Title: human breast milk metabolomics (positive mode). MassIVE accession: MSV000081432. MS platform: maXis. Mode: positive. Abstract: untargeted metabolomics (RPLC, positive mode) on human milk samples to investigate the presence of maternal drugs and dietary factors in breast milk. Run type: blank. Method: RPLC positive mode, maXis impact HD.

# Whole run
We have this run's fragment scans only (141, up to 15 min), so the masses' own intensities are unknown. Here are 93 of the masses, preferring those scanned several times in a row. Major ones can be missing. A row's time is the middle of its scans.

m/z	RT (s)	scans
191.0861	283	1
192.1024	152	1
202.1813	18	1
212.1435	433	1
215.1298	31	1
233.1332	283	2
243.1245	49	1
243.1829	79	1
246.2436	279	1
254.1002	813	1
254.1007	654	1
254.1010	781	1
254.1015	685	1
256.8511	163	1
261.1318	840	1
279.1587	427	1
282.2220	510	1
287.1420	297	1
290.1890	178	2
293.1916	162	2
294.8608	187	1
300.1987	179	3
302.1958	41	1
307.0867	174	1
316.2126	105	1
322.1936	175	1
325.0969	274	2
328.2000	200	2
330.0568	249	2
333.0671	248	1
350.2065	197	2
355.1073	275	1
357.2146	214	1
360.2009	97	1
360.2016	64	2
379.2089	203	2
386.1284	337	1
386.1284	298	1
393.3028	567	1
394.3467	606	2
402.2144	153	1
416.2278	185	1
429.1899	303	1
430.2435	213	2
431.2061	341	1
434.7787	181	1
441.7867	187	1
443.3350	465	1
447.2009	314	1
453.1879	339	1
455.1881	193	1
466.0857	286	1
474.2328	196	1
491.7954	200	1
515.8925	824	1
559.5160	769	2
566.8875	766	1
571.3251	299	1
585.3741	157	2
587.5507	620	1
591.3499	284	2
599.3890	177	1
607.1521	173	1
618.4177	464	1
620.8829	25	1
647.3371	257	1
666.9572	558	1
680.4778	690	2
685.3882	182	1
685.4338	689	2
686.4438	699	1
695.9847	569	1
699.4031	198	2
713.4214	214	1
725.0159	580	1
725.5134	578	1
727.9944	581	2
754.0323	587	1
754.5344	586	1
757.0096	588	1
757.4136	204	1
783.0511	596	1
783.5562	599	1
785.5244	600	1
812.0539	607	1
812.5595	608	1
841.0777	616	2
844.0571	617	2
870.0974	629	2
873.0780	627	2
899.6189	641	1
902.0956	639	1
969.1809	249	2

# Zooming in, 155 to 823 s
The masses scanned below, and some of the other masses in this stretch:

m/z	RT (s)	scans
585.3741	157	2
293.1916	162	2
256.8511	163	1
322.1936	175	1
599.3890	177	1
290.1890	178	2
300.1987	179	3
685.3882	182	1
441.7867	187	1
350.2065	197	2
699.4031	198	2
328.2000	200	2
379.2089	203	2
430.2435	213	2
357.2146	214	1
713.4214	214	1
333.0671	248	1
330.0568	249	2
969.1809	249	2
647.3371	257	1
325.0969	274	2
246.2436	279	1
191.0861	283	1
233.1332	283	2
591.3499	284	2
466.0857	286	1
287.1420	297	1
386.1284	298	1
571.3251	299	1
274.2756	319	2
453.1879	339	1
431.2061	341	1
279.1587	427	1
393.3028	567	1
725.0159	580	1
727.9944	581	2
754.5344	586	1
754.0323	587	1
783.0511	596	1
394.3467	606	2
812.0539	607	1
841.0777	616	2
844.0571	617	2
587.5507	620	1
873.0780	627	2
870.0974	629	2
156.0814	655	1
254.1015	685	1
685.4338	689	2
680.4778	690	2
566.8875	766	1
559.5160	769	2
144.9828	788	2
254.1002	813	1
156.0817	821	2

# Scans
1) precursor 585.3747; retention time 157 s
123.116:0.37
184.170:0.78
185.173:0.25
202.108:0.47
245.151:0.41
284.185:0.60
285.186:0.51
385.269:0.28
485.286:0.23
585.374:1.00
Ion formula probably C30H53N2O9+. A better scan would help confirm this.
Peak formulas, by exact mass:
  585.374 precursor
  485.286 C24H41N2O8+
  385.269 C20H37N2O5+
  285.186 C19H25O2+
  284.185 C15H26NO4+
  245.151 C11H21N2O4+
  202.108 C9H16NO4+
  184.170 C11H22NO+
  123.116 C9H15+

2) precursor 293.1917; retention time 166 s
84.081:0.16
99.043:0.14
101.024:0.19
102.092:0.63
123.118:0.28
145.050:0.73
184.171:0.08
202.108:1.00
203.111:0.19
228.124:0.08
Fragments with one fitting formula: 123.118 C9H15+, 84.081 C5H10N+.

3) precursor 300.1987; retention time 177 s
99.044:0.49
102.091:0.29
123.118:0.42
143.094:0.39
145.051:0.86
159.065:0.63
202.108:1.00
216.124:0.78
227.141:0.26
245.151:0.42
Fragments with one fitting formula: 123.118 C9H15+.

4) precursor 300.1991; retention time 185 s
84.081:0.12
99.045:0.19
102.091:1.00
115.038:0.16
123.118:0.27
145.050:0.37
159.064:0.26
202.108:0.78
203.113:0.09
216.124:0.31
Probably not a sample metabolite as such: magnesium adduct ion, MgC12H31NO4Na+.

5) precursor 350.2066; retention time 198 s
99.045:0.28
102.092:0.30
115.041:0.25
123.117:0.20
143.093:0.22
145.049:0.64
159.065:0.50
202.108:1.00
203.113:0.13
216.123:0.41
Ranked ion formulas (unconfirmed): C18H28N3O4+, score 0.12.

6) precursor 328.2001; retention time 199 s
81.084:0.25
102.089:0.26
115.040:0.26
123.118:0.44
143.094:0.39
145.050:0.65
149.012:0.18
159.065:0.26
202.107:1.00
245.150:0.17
Fragments with one fitting formula: 123.118 C9H15+.

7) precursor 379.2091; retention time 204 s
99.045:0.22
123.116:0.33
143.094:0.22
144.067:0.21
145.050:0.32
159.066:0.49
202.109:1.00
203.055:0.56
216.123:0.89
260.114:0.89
Unknown.

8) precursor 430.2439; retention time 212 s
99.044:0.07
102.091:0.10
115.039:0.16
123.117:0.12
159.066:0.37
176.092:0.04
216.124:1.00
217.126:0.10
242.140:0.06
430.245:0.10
[M+H]+ of C21H35NO8, probably COC(=O)CCC(=O)OCCN1C(C)(C)CC(OC(=O)CCC(=O)OC)CC1(C)C. Likely class: Carboxylic acids and derivatives.
Peak formulas, by exact mass:
  430.245 precursor
  242.140 C12H20NO4+
  216.124 C10H18NO4+
  176.092 C7H14NO4+
  159.066 C7H11O4+
  123.117 C9H15+
  115.039 C5H7O3+
  102.091 C5H12NO+
  99.044 C5H7O2+
Structure candidates for C21H35NO8 [M+H]+, most likely first:
  COC(=O)CCC(=O)OCCN1C(C)(C)CC(OC(=O)CCC(=O)OC)CC1(C)C 78%
  none of these 22%

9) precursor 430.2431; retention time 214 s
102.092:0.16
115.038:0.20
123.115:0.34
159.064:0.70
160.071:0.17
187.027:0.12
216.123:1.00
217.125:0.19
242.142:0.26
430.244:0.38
[M+H]+ of C21H35NO8, probably COC(=O)CCC(=O)OCCN1C(C)(C)CC(OC(=O)CCC(=O)OC)CC1(C)C. A better scan would help confirm this.
Peak formulas, by exact mass:
  430.244 precursor
  216.123 C10H18NO4+
  159.064 C7H11O4+
  123.115 C9H15+
  115.038 C5H7O3+
  102.092 C5H12NO+
Structure candidates for C21H35NO8 [M+H]+, most likely first:
  COC(=O)CCC(=O)OCCN1C(C)(C)CC(OC(=O)CCC(=O)OC)CC1(C)C 73%
  none of these 27%

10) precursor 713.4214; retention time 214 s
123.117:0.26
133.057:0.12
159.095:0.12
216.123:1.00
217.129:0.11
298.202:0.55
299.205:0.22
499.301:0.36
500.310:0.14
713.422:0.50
Fragments with one fitting formula: 123.117 C9H15+.

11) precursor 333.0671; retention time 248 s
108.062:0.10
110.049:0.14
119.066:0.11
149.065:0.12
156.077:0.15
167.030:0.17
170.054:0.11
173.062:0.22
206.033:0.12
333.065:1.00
Tentatively Sulfadimethoxine, COc1cc(NS(=O)(=O)c2ccc(N)cc2)nc(OC)n1 or a related isomer (C12H14N4O4S, [M+Na]+). This ion alone may not settle the call.
Peak formulas, by exact mass:
  333.065 precursor
  170.054 C4H9N3NaO3+

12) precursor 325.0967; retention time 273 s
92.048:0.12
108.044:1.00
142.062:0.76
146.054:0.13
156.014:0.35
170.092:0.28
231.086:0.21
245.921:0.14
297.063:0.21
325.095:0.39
Ion formula probably C13H17N4O4S+.
Peak formulas, by exact mass:
  325.095 precursor
  231.086 C11H11N4O2+ loss of C2H6O2S
  170.092 C7H12N3O2+
  142.062 C5H8N3O2+
  108.044 C6H6NO+
Structure candidates for C13H16N4O4S [M+H]+, most likely first:
  CCOc1ncnc(NS(=O)(=O)c2ccc(N)cc2)c1OC 10%
  none of these 90%

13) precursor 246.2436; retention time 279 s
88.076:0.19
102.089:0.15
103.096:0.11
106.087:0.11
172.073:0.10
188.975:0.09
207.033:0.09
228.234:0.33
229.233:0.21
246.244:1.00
Ion formula probably C14H32NO2+.

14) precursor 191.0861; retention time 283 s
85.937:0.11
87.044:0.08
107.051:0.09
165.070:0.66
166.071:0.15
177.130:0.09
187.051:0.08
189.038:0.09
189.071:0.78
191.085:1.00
Ion formula probably C15H11+.

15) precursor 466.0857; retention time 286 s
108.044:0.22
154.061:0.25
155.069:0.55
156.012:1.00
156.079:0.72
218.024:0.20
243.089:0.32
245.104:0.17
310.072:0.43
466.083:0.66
Likely formula C18H19N5O6S2 ([M+H]+, ion C18H20N5O6S2+).
Peak formulas, by exact mass:
  466.083 precursor
  156.012 C6H6NO2S+
  154.061 C6H8N3O2+
  108.044 C6H6NO+
Structure candidates for C18H19N5O6S2 [M+H]+, most likely first:
  COc1cc(NS(=O)(=O)c2ccc(NS(=O)(=O)c3ccc(N)cc3)cc2)nc(OC)n1 19%
  COc1ncnc(NS(=O)(=O)c2ccc(NS(=O)(=O)c3ccc(N)cc3)cc2)c1OC 16%
  none of these 65%

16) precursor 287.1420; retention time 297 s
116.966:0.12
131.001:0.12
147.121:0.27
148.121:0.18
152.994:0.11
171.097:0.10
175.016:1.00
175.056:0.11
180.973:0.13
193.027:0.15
Ranked ion formulas (unconfirmed): C13H23N2O3S+, score 0.18.

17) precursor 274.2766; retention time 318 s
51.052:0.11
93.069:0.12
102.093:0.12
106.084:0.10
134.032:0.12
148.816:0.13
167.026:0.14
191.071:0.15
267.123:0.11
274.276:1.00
Ion formula probably C16H36NO2+. A better scan would help confirm this.

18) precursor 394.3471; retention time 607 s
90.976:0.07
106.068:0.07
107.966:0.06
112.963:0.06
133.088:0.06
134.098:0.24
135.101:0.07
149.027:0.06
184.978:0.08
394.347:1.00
Ion formula probably C28H44N+. A better scan would help confirm this.

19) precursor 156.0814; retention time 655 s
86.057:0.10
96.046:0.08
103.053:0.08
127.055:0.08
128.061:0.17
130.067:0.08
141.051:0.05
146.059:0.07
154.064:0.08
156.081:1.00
Likely formula C11H9N ([M+H]+, ion C11H10N+).

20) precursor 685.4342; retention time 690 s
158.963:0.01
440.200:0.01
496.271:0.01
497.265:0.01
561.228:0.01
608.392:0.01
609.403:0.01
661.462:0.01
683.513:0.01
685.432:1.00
Composition C42H63NaO4P+; not identified further. This ion alone may not settle the call.

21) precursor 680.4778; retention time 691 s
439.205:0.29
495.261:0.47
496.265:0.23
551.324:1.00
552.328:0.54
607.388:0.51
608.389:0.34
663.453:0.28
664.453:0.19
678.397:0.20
Ion formula probably C42H67NO4P+. A better scan would help confirm this.

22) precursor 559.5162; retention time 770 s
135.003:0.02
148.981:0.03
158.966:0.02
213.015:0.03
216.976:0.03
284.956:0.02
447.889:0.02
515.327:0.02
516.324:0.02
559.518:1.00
Ion formula probably C34H68N2NaO2+. This ion alone may not settle the call.

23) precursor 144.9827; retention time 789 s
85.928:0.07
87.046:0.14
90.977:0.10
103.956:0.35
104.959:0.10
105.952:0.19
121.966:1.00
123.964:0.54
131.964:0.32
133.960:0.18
Likely inorganic or metal-containing ion.

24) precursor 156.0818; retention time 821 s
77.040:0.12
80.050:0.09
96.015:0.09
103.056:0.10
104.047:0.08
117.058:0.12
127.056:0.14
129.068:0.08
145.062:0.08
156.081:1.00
Ion formula probably C11H10N+.

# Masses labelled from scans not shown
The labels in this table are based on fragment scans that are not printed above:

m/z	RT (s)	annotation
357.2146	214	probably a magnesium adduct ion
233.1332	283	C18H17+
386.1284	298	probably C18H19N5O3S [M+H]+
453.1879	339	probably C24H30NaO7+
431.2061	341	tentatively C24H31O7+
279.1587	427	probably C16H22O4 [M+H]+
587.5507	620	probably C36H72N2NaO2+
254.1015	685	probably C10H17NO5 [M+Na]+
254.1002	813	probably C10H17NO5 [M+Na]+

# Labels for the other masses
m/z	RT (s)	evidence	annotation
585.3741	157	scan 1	tentatively C30H53N2O9+
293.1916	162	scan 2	unlabelled
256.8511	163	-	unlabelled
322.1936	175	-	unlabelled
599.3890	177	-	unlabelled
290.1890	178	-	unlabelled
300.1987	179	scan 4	probably a magnesium adduct ion
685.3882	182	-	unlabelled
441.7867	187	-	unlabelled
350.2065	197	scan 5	unlabelled
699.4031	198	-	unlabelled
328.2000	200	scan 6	unlabelled
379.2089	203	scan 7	unlabelled
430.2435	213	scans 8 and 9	likely COC(=O)CCC(=O)OCCN1C(C)(C)CC(OC(=O)CCC(=O)OC)CC1(C)C, C21H35NO8 [M+H]+, usually a lab contaminant
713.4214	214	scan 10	unlabelled
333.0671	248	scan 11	tentatively Sulfadimethoxine or an isomer, C12H14N4O4S [M+Na]+, often an added standard
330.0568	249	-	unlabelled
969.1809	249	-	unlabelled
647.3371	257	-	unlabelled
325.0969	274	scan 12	tentatively C13H17N4O4S+
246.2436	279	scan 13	tentatively C14H32NO2+
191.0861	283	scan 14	tentatively C15H11+
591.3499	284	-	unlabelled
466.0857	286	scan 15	probably C18H19N5O6S2 [M+H]+
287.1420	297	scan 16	unlabelled
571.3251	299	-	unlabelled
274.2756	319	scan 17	tentatively C16H36NO2+
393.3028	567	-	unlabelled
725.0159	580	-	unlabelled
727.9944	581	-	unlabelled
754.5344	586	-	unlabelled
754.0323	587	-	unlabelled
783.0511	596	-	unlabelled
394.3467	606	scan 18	tentatively C28H44N+
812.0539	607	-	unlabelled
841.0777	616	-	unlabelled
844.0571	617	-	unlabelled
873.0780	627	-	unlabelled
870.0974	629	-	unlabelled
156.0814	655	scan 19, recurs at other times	probably C11H9N [M+H]+ (perhaps background, or a peak's tail)
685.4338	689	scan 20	probably C42H63NaO4P+
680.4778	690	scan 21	tentatively C42H67NO4P+
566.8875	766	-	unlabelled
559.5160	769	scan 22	tentatively C34H68N2NaO2+
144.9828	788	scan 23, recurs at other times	probably an inorganic or metal-containing ion (perhaps background, or a peak's tail)
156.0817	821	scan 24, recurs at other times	tentatively C11H10N+ (perhaps background, or a peak's tail)